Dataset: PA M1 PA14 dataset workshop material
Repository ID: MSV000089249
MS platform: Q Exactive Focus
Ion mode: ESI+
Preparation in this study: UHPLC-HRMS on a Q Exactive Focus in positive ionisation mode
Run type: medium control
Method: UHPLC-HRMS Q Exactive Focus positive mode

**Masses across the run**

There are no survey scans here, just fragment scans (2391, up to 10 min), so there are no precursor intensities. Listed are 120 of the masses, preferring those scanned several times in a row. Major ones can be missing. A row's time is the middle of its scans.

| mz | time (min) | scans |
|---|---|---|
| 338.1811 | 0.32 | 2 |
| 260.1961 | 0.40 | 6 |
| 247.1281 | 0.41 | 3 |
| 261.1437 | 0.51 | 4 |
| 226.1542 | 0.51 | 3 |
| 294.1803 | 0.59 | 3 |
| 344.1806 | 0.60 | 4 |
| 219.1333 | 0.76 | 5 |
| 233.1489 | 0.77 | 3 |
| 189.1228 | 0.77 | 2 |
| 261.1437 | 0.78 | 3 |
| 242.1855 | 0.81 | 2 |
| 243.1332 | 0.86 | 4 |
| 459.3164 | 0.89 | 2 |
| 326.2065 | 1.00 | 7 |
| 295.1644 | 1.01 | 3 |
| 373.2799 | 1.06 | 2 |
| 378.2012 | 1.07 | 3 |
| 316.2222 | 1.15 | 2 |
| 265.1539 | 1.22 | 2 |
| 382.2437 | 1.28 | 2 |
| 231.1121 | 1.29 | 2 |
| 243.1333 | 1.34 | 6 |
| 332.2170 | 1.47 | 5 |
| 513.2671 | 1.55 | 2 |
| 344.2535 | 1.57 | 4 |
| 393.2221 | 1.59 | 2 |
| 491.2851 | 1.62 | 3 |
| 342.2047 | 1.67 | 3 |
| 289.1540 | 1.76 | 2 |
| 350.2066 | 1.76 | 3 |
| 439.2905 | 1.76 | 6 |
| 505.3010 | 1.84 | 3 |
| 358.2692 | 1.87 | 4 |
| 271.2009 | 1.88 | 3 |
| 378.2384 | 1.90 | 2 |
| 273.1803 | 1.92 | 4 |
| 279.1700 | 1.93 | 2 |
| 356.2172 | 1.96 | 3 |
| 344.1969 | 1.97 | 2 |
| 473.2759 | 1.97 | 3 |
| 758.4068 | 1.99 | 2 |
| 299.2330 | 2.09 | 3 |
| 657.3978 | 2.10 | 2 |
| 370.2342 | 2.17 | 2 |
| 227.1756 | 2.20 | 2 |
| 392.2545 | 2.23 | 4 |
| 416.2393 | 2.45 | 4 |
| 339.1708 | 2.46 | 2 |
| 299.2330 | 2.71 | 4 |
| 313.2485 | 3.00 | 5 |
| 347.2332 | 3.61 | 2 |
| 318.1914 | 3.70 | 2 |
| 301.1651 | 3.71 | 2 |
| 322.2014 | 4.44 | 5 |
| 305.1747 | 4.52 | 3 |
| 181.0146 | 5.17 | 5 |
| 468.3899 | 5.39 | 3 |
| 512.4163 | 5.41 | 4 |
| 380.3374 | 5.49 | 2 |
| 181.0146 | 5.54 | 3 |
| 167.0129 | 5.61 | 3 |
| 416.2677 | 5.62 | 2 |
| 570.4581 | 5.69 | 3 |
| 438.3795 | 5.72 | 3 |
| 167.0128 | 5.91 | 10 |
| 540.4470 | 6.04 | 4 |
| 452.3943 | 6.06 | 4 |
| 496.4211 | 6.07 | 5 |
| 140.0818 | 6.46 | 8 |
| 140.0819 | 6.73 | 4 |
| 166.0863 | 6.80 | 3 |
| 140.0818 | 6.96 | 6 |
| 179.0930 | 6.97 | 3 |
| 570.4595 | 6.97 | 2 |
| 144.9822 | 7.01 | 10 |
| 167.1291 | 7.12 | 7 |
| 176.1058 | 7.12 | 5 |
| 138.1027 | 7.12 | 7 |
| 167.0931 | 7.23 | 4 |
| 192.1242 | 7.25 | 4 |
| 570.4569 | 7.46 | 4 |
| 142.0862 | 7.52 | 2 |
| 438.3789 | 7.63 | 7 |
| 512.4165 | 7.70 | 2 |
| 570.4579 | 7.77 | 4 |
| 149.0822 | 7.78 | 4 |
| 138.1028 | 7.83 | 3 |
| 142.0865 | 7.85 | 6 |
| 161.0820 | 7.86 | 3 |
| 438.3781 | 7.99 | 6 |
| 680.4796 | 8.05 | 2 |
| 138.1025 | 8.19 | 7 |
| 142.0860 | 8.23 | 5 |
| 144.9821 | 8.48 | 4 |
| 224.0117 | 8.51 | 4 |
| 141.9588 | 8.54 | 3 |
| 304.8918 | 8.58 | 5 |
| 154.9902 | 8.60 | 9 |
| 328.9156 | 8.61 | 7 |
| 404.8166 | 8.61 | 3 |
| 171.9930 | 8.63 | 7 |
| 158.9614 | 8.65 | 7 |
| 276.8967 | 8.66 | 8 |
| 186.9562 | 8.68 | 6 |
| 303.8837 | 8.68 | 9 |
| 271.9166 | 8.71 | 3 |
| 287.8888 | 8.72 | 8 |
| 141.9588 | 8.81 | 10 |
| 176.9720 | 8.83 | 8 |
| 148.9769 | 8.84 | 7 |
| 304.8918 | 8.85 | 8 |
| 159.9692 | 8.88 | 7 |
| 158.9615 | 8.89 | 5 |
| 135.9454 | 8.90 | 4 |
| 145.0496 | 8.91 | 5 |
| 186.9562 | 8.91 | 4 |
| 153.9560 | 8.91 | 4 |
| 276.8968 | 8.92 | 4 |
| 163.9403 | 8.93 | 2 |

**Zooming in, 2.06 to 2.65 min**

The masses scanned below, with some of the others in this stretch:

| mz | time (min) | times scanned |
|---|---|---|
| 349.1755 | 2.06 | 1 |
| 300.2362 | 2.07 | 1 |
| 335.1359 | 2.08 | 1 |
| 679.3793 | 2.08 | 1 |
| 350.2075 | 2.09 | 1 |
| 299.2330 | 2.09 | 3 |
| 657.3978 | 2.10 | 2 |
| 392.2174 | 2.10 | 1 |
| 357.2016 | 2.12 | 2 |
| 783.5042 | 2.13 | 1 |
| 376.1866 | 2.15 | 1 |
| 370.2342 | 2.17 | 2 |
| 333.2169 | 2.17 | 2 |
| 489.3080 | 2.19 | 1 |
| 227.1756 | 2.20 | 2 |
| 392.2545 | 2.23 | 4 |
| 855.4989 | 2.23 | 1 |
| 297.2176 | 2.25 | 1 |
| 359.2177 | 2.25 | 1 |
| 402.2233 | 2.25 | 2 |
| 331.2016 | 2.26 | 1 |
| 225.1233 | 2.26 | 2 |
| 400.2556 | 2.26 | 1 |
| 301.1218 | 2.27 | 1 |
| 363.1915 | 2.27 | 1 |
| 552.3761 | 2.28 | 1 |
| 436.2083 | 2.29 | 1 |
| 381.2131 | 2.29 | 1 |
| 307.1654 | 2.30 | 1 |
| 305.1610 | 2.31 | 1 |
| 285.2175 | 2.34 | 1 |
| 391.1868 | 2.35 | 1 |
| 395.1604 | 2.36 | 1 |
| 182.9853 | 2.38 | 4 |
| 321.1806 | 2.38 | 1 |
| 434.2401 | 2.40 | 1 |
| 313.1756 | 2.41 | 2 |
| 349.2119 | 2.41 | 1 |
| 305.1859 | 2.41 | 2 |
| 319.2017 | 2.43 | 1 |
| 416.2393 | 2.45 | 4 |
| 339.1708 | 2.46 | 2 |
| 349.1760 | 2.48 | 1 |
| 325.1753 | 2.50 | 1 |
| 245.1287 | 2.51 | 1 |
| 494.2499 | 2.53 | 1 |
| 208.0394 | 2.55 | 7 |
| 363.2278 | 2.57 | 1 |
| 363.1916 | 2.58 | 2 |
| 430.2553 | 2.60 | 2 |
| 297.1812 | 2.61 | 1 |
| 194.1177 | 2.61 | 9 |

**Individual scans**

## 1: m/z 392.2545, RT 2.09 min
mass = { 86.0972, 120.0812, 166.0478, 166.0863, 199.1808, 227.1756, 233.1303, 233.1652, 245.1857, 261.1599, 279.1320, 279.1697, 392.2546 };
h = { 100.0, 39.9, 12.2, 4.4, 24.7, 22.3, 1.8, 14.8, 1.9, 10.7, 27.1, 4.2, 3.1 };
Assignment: Likely formula C21H33N3O4 ([M+H]+, ion C21H34N3O4+). Likely class: Polypeptides.
Peak assignments: 392.2546 = precursor | 279.1697 = C15H23N2O3+ | 261.1599 = C15H21N2O2+ | 233.1652 = C14H21N2O+ | 227.1756 = C12H23N2O2+ | 199.1808 = C11H23N2O+ | 166.0863 = C9H12NO2+ | 120.0812 = C8H10N+ | 86.0972 = C5H12N+
Ranked candidates for C21H33N3O4 [M+H]+: 0.14 Leu-Leu-Phe, CC(C)CC(N)C(=O)NC(CC(C)C)C(=O)NC(Cc1ccccc1)C(=O)O | 0.05 Ile-Leu-Phe, CCC(C)C(N)C(=O)NC(CC(C)C)C(=O)NC(Cc1ccccc1)C(=O)O | 0.04 Ile-Ile-Phe, CCC(C)C(N)C(=O)NC(C(=O)NC(Cc1ccccc1)C(=O)O)C(C)CC | 0.03 Leu-Ile-Phe, CCC(C)C(NC(=O)C(N)CC(C)C)C(=O)NC(Cc1ccccc1)C(=O)O | 0.74 something else

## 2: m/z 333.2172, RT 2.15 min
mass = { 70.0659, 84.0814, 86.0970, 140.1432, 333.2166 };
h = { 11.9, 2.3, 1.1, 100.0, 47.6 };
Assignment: Tentatively CCCCCN1CCCC1C(=O)NC(Cc1ccccc1)C(=O)O or a related isomer (C19H28N2O3, [M+H]+).
Peak assignments: 333.2166 = precursor | 140.1432 = C9H18N+ | 70.0659 = C4H8N+

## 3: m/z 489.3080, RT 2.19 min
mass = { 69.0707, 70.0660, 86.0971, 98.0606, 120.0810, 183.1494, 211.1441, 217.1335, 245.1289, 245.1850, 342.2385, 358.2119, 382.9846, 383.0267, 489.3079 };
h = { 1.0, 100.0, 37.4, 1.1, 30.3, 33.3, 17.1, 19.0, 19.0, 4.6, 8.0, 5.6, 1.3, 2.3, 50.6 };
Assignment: Likely formula C26H40N4O5 ([M+H]+, ion C26H41N4O5+). Likely class: Polypeptides.
Peak assignments: 489.3079 = precursor | 358.2119 = C20H28N3O3+ | 342.2385 = C17H32N3O4+ | 245.1850 = C12H25N2O3+ | 245.1289 = C14H17N2O2+ | 217.1335 = C13H17N2O+ | 211.1441 = C11H19N2O2+ | 183.1494 = C10H19N2O+ | 120.0810 = C8H10N+ | 86.0971 = C5H12N+ | 70.0660 = C4H8N+
Ranked candidates for C26H40N4O5 [M+H]+: 0.08 CCC(C)C(NC(=O)C(NC(=O)C1CCCN1C(=O)C(N)Cc1ccccc1)C(C)CC)C(=O)O (in silico) | 0.04 CCC(C)C(NC(=O)C1CCCN1C(=O)C(N)Cc1ccccc1)C(=O)NC(CC(C)C)C(=O)O (in silico) | 0.03 CCC(C)C(NC(=O)C(CC(C)C)NC(=O)C1CCCN1C(=O)C(N)Cc1ccccc1)C(=O)O (in silico) | 0.85 something else

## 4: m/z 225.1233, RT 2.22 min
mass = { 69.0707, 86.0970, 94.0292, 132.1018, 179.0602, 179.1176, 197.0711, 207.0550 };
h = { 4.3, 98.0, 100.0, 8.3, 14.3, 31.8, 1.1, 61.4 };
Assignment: Tentatively 3-methyl-2-(1H-pyrrole-2-carbonylamino)pentanoic acid, CCC(C)C(NC(=O)c1ccc[nH]1)C(=O)O or a related isomer (C11H16N2O3, [M+H]+). Likely class: Carboxylic acids and derivatives.
Peak assignments: 179.1176 = C10H15N2O+ | 132.1018 = C6H14NO2+ | 94.0292 = C5H4NO+ | 86.0970 = C5H12N+ | 69.0707 = C5H9+
Ranked candidates for C11H16N2O3 [M+H]+: 0.41 3-methyl-2-(1H-pyrrole-2-carbonylamino)pentanoic acid, CCC(C)C(NC(=O)c1ccc[nH]1)C(=O)O | 0.59 something else

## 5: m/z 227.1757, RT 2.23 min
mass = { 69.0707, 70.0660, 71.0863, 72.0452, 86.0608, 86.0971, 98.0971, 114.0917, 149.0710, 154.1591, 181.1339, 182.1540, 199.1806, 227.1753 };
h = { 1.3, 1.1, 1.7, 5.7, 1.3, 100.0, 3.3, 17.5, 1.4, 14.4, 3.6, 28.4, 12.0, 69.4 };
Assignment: Tentatively Cyclo(L-leucyl-leucyl), CC(C)CC1NC(=O)C(CC(C)C)NC1=O or a related isomer (C12H22N2O2, [M+H]+). Likely class: Carboxylic acids and derivatives.
Peak assignments: 227.1753 = precursor | 199.1806 = C11H23N2O+ | 182.1540 = C11H20NO+ | 154.1591 = C10H20N+ | 114.0917 = C6H12NO+ | 86.0971 = C5H12N+ | 72.0452 = C3H6NO+

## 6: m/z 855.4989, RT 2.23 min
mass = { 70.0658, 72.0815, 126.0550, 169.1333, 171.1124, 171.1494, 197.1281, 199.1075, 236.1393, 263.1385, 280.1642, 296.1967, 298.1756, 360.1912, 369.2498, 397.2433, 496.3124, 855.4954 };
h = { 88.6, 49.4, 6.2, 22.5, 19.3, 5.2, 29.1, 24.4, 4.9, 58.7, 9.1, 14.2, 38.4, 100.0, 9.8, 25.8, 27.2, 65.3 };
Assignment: Tentatively CC(C)C(NC(=O)C(NC(=O)C1CCCN1C(=O)C(N)C(C)O)C(C)C)C(=O)NC(C(=O)N1CCCC1C(=O)N1CCCC1C(=O)NC(Cc1ccccc1)C(=O)O)C(C)C or a related isomer (C43H66N8O10, [M+H]+). Likely class: Polypeptides.
Peak assignments: 855.4954 = precursor | 360.1912 = C19H26N3O4+ | 298.1756 = C14H24N3O4+ | 296.1967 = C15H26N3O3+ | 263.1385 = C14H19N2O3+ | 236.1393 = C12H18N3O2+ | 199.1075 = C9H15N2O3+ | 197.1281 = C10H17N2O2+ | 171.1494 = C9H19N2O+ | 171.1124 = C8H15N2O2+ | 169.1333 = C9H17N2O+ | 126.0550 = C6H8NO2+ | 72.0815 = C4H10N+ | 70.0658 = C4H8N+

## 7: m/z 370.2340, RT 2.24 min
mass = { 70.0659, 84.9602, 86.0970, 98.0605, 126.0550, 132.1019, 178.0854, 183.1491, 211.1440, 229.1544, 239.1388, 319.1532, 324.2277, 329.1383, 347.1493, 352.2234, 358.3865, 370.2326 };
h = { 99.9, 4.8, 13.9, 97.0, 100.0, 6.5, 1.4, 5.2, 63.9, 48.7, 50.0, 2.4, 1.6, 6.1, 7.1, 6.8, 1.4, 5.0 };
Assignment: Likely formula C18H31N3O5 ([M+H]+, ion C18H32N3O5+).
Peak assignments: 370.2326 = precursor | 352.2234 = C18H30N3O4+ | 239.1388 = C12H19N2O3+ | 229.1544 = C11H21N2O3+ | 211.1440 = C11H19N2O2+ | 183.1491 = C10H19N2O+ | 132.1019 = C6H14NO2+ | 126.0550 = C6H8NO2+ | 98.0605 = C5H8NO+ | 86.0970 = C5H12N+ | 70.0659 = C4H8N+
Ranked candidates for C18H31N3O5 [M+H]+: 0.06 CCC(C)C(NC(=O)C1CCCN1C=O)C(=O)NC(CC(C)C)C(=O)O (in silico) | 0.06 CCC(C)C(NC(=O)C(NC(=O)C1CCCN1C=O)C(C)CC)C(=O)O (in silico) | 0.88 something else

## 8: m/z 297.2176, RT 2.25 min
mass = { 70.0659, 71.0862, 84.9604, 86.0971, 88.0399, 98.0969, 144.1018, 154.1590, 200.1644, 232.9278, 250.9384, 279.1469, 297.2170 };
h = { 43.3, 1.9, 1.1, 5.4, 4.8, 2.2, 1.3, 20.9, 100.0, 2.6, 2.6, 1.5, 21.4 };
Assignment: Ion formula C16H29N2O3+; adduct and structure open. Likely class: Carboxylic acids and derivatives.
Peak assignments: 297.2170 = precursor | 200.1644 = C11H22NO2+ | 154.1590 = C10H20N+ | 88.0399 = C3H6NO2+ | 86.0971 = C5H12N+ | 70.0659 = C4H8N+

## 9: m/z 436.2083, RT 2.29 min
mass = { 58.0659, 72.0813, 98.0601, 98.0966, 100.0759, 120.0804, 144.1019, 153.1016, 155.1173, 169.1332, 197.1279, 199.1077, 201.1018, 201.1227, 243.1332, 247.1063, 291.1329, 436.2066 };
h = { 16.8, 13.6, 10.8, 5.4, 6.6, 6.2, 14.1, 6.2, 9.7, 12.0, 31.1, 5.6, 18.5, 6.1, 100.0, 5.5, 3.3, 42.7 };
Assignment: Likely formula C21H29N3O7 ([M+H]+, ion C21H30N3O7+).
Peak assignments: 436.2066 = precursor | 243.1332 = C11H19N2O4+ | 201.1227 = C9H17N2O3+ | 201.1018 = C12H13N2O+ | 199.1077 = C9H15N2O3+ | 197.1279 = C10H17N2O2+ | 169.1332 = C9H17N2O+ | 155.1173 = C8H15N2O+ | 153.1016 = C8H13N2O+ | 144.1019 = C7H14NO2+ | 120.0804 = C8H10N+ | 100.0759 = C5H10NO+ | 98.0966 = C6H12N+ | 98.0601 = C5H8NO+ | 72.0813 = C4H10N+ | 58.0659 = C3H8N+

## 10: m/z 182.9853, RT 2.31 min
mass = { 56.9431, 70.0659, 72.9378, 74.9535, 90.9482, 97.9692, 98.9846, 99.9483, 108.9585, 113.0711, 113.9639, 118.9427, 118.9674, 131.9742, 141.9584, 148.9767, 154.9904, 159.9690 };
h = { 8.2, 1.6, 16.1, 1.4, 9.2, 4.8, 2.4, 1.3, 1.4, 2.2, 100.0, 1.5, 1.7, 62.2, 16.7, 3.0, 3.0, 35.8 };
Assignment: Reads as inorganic or metal-containing ion.

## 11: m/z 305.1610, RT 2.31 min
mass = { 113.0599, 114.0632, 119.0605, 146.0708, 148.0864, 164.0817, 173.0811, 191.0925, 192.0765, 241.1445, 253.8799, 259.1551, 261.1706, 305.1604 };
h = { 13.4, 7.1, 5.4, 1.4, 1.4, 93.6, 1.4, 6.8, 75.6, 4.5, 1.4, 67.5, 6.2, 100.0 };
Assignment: Tentative composition C15H21N4O3+.
Peak assignments: 305.1604 = precursor | 261.1706 = C14H21N4O+ | 259.1551 = C14H19N4O+ | 241.1445 = C14H17N4+ | 192.0765 = C9H10N3O2+ | 191.0925 = C9H11N4O+ | 164.0817 = C8H10N3O+ | 119.0605 = C7H7N2+ | 113.0599 = C6H9O2+

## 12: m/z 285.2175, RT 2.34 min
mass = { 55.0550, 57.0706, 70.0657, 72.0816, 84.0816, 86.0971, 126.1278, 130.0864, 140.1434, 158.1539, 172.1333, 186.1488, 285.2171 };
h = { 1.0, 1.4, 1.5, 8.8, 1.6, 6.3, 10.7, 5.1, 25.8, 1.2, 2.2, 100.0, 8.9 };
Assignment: Likely formula C15H28N2O3 ([M+H]+, ion C15H29N2O3+). Likely class: Carboxylic acids and derivatives.
Peak assignments: 285.2171 = precursor | 186.1488 = C10H20NO2+ | 140.1434 = C9H18N+ | 130.0864 = C6H12NO2+ | 126.1278 = C8H16N+ | 86.0971 = C5H12N+ | 72.0816 = C4H10N+

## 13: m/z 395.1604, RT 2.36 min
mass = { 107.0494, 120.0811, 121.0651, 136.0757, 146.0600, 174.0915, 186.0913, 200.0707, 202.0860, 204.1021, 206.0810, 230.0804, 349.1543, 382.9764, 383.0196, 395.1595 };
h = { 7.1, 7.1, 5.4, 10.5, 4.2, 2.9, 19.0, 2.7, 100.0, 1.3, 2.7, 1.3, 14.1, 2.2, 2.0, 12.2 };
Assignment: Fragments with one fitting formula: 136.0757 C8H10NO+, 121.0651 C8H9O+, 120.0811 C8H10N+, 107.0494 C7H7O+. Tentative formulas, best first: C22H23N2O5+, score 0.40. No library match.

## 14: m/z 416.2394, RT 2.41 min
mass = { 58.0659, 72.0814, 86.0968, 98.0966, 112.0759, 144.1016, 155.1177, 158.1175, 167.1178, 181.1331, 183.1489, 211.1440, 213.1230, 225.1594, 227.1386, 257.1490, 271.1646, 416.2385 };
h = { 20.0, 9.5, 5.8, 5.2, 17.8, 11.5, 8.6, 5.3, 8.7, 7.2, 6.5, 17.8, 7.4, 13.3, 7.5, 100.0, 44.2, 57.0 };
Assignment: Likely formula C19H33N3O7 ([M+H]+, ion C19H34N3O7+).
Peak assignments: 416.2385 = precursor | 271.1646 = C13H23N2O4+ | 257.1490 = C12H21N2O4+ | 227.1386 = C11H19N2O3+ | 225.1594 = C12H21N2O2+ | 213.1230 = C10H17N2O3+ | 211.1440 = C11H19N2O2+ | 183.1489 = C10H19N2O+ | 181.1331 = C10H17N2O+ | 167.1178 = C9H15N2O+ | 158.1175 = C8H16NO2+ | 155.1177 = C8H15N2O+ | 144.1016 = C7H14NO2+ | 112.0759 = C6H10NO+ | 98.0966 = C6H12N+ | 86.0968 = C5H12N+ | 72.0814 = C4H10N+ | 58.0659 = C3H8N+

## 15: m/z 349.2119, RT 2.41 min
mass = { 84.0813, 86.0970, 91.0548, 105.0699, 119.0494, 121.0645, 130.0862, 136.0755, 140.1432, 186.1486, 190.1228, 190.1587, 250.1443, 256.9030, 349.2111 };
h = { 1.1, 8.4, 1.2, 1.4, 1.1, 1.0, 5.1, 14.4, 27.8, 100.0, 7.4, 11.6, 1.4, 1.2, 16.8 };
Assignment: Tentative composition C19H29N2O4+.
Peak assignments: 349.2111 = precursor | 190.1587 = C13H20N+ | 190.1228 = C12H16NO+ | 186.1486 = C10H20NO2+ | 140.1432 = C9H18N+ | 136.0755 = C8H10NO+ | 130.0862 = C6H12NO2+ | 86.0970 = C5H12N+

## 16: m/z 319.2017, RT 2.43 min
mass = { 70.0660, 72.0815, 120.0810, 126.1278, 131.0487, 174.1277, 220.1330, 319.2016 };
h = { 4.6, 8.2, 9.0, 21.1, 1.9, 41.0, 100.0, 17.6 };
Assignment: Tentative composition C18H27N2O3+.
Peak assignments: 319.2016 = precursor | 220.1330 = C13H18NO2+ | 174.1277 = C12H16N+ | 126.1278 = C8H16N+ | 120.0810 = C8H10N+ | 72.0815 = C4H10N+ | 70.0660 = C4H8N+

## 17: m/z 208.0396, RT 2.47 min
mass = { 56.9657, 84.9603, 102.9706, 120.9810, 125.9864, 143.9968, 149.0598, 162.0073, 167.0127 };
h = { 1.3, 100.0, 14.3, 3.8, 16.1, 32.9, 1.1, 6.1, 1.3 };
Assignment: Reads as calcium adduct ion (CaC7H10N3O2+).

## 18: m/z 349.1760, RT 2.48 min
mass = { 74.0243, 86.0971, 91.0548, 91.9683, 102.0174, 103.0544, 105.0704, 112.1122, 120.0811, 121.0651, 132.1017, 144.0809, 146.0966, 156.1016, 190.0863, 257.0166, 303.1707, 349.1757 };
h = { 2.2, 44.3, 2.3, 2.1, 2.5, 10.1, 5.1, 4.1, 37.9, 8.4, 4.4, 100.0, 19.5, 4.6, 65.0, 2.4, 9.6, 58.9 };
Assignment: Likely formula C18H24N2O5 ([M+H]+, ion C18H25N2O5+). Likely class: Carboxylic acids and derivatives.
Peak assignments: 349.1757 = precursor | 303.1707 = C17H23N2O3+ | 190.0863 = C11H12NO2+ | 156.1016 = C8H14NO2+ | 146.0966 = C10H12N+ | 144.0809 = C10H10N+ | 132.1017 = C6H14NO2+ | 121.0651 = C8H9O+ | 120.0811 = C8H10N+ | 112.1122 = C7H14N+ | 105.0704 = C8H9+ | 103.0544 = C8H7+ | 86.0971 = C5H12N+

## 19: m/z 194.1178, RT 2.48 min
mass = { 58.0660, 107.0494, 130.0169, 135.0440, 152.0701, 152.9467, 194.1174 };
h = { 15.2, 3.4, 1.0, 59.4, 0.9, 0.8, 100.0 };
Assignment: Tentatively (4-carboxyphenyl)methyl-trimethylazanium, C[N+](C)(C)Cc1ccc(C(=O)O)cc1 (C11H16NO2, [M]+).
Peak assignments: 194.1174 = precursor | 135.0440 = C8H7O2+ | 107.0494 = C7H7O+ | 58.0660 = C3H8N+
Ranked candidates for C11H16NO2 [M]+: 0.58 (4-carboxyphenyl)methyl-trimethylazanium, C[N+](C)(C)Cc1ccc(C(=O)O)cc1 | 0.06 (3-carboxyphenyl)methyl-trimethylazanium, C[N+](C)(C)Cc1cccc(C(=O)O)c1 | 0.36 something else

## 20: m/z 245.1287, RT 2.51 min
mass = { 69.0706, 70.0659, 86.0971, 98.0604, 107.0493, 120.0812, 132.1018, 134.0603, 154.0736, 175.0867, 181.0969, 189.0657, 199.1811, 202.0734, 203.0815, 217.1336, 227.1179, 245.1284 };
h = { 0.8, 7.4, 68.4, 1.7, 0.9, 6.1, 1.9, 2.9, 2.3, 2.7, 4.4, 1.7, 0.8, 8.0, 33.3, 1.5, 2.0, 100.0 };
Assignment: Tentatively cyclo(L-Phe-D-Pro), O=C1NC(Cc2ccccc2)C(=O)N2CCCC12 or a related isomer (C14H16N2O2, [M+H]+). Likely class: Carboxylic acids and derivatives.
Peak assignments: 245.1284 = precursor | 203.0815 = C11H11N2O2+ | 202.0734 = C11H10N2O2+• | 181.0969 = C9H13N2O2+ | 134.0603 = C8H8NO+ | 120.0812 = C8H10N+ | 86.0971 = C5H12N+ | 70.0659 = C4H8N+

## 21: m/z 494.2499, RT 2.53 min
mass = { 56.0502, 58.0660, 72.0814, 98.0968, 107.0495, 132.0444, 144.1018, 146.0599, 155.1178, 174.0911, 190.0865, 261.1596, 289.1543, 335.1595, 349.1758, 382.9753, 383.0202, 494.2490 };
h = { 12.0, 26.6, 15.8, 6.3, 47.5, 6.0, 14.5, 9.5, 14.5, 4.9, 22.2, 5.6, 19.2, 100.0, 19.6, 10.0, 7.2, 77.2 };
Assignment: Fragments with one fitting formula: 155.1178 C8H15N2O+, 144.1018 C7H14NO2+, 107.0495 C7H7O+, 98.0968 C6H12N+, 72.0814 C4H10N+. No formula scored well. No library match.

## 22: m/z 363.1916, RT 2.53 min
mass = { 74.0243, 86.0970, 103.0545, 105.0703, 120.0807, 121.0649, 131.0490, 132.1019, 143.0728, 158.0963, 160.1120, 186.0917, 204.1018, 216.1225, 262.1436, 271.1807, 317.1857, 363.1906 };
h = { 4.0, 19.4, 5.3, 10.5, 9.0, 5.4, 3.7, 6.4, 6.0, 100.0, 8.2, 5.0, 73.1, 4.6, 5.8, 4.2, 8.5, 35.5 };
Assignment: Likely formula C19H26N2O5 ([M+H]+, ion C19H27N2O5+). Likely class: Carboxylic acids and derivatives.
Peak assignments: 363.1906 = precursor | 317.1857 = C18H25N2O3+ | 271.1807 = C17H23N2O+ | 262.1436 = C15H20NO3+ | 216.1225 = C10H18NO4+ | 204.1018 = C12H14NO2+ | 186.0917 = C12H12NO+ | 160.1120 = C11H14N+ | 158.0963 = C11H12N+ | 132.1019 = C6H14NO2+ | 121.0649 = C8H9O+ | 120.0807 = C8H10N+ | 105.0703 = C8H9+ | 103.0545 = C8H7+ | 86.0970 = C5H12N+ | 74.0243 = C2H4NO2+

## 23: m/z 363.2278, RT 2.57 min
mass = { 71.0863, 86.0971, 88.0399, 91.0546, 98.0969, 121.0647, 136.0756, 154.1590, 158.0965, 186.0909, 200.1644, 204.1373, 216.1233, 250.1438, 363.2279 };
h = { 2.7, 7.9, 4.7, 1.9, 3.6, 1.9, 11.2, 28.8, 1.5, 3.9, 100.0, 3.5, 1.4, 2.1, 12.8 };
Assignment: Tentative composition C20H31N2O4+.
Peak assignments: 363.2279 = precursor | 200.1644 = C11H22NO2+ | 154.1590 = C10H20N+ | 136.0756 = C8H10NO+ | 88.0399 = C3H6NO2+ | 86.0971 = C5H12N+

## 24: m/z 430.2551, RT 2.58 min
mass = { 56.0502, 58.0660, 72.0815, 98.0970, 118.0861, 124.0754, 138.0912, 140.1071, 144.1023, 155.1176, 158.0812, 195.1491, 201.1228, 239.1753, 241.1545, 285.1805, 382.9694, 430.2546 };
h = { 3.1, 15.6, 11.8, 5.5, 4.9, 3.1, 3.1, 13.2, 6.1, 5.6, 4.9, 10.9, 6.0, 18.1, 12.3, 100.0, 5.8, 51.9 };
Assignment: Likely formula C20H35N3O7 ([M+H]+, ion C20H36N3O7+). This scan alone may not settle the call.
Peak assignments: 430.2546 = precursor | 285.1805 = C14H25N2O4+ | 241.1545 = C12H21N2O3+ | 239.1753 = C13H23N2O2+ | 201.1228 = C9H17N2O3+ | 195.1491 = C11H19N2O+ | 158.0812 = C7H12NO3+ | 155.1176 = C8H15N2O+ | 144.1023 = C7H14NO2+ | 140.1071 = C8H14NO+ | 118.0861 = C5H12NO2+ | 98.0970 = C6H12N+ | 72.0815 = C4H10N+ | 58.0660 = C3H8N+

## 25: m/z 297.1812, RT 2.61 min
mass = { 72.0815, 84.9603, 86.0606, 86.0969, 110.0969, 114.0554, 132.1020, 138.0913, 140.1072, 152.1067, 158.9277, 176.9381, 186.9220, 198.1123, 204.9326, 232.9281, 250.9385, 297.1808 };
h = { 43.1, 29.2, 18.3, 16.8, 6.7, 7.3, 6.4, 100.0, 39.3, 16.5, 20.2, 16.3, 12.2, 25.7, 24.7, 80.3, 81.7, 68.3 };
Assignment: Fragments with one fitting formula: 152.1067 C9H14NO+, 140.1072 C8H14NO+, 138.0913 C8H12NO+, 132.1020 C6H14NO2+, 114.0554 C5H8NO2+, 110.0969 C7H12N+, 86.0969 C5H12N+, 86.0606 C4H8NO+. No formula scored well. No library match.

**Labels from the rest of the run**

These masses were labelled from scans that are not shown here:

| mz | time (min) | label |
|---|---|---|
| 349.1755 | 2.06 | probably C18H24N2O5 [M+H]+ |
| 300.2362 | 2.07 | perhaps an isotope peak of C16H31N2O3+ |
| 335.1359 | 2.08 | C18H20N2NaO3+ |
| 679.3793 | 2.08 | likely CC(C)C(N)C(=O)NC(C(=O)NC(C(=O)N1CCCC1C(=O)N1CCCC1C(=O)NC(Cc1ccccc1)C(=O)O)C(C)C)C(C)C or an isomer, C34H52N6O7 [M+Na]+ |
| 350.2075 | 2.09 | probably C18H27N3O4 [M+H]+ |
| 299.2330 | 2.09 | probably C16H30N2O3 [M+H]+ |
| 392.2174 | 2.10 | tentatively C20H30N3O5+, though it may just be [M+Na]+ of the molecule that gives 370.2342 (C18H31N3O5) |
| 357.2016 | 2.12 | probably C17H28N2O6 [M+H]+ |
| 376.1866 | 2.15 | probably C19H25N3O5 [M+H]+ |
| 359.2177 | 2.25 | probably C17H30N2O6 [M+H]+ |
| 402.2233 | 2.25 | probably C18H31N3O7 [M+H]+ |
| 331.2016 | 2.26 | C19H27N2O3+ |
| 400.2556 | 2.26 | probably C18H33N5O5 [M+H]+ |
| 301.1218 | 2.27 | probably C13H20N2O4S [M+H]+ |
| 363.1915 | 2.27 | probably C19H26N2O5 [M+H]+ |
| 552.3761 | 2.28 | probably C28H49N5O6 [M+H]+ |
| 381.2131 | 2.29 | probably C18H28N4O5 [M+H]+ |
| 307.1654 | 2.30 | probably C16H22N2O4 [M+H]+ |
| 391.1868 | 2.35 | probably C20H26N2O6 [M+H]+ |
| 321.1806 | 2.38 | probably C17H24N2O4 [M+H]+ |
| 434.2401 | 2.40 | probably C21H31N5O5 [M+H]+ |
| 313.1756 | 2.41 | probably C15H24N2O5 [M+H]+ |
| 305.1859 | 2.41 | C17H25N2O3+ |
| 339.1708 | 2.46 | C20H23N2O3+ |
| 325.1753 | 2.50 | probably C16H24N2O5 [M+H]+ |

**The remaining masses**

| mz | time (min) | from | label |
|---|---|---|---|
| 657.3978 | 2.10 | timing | probably [M+H]+ of the molecule that gives 679.3793 (C34H52N6O7) |
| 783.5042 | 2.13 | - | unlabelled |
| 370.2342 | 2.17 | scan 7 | probably C18H31N3O5 [M+H]+ |
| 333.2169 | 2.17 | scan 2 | tentatively CCCCCN1CCCC1C(=O)NC(Cc1ccccc1)C(=O)O or an isomer, C19H28N2O3 [M+H]+ |
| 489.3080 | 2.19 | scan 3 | probably C26H40N4O5 [M+H]+ |
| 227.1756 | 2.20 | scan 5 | tentatively Cyclo(L-leucyl-leucyl) or an isomer, C12H22N2O2 [M+H]+ |
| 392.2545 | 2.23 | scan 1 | probably C21H33N3O4 [M+H]+ |
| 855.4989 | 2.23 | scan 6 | tentatively CC(C)C(NC(=O)C(NC(=O)C1CCCN1C(=O)C(N)C(C)O)C(C)C)C(=O)NC(C(=O)N1CCCC1C(=O)N1CCCC1C(=O)NC(Cc1ccccc1)C(=O)O)C(C)C or an isomer, C43H66N8O10 [M+H]+ |
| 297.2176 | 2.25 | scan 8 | C16H29N2O3+ |
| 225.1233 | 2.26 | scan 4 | tentatively 3-methyl-2-(1H-pyrrole-2-carbonylamino)pentanoic acid or an isomer, C11H16N2O3 [M+H]+ |
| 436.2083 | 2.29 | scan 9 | probably C21H29N3O7 [M+H]+ |
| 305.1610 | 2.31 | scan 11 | tentatively C15H21N4O3+ |
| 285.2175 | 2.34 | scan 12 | probably C15H28N2O3 [M+H]+ |
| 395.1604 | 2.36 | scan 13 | unlabelled |
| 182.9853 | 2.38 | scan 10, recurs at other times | probably an inorganic or metal-containing ion (perhaps background, or a peak's tail) |
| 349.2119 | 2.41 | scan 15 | tentatively C19H29N2O4+ |
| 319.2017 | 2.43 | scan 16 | tentatively C18H27N2O3+ |
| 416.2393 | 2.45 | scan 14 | probably C19H33N3O7 [M+H]+ |
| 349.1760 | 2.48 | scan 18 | probably C18H24N2O5 [M+H]+ |
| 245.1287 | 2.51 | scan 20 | tentatively cyclo(L-Phe-D-Pro) or an isomer, C14H16N2O2 [M+H]+ |
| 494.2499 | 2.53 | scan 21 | unlabelled |
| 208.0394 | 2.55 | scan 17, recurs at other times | probably a calcium adduct ion (perhaps background, or a peak's tail) |
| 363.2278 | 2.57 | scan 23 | tentatively C20H31N2O4+ |
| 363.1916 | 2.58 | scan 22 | probably C19H26N2O5 [M+H]+ |
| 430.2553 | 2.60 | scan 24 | probably C20H35N3O7 [M+H]+ |
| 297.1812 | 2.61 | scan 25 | unlabelled |
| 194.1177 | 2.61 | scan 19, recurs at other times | tentatively (4-carboxyphenyl)methyl-trimethylazanium, C11H16NO2 [M]+, usually a lab contaminant (perhaps background, or a peak's tail) |

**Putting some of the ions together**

- At 2.08 min, 2 masses probably come from one molecule, likely CC(C)C(N)C(=O)NC(C(=O)NC(C(=O)N1CCCC1C(=O)N1CCCC1C(=O)NC(Cc1ccccc1)C(=O)O)C(C)C)C(C)C or an isomer (C34H52N6O7): 679.3793 [M+Na]+ and 657.3978 [M+H]+.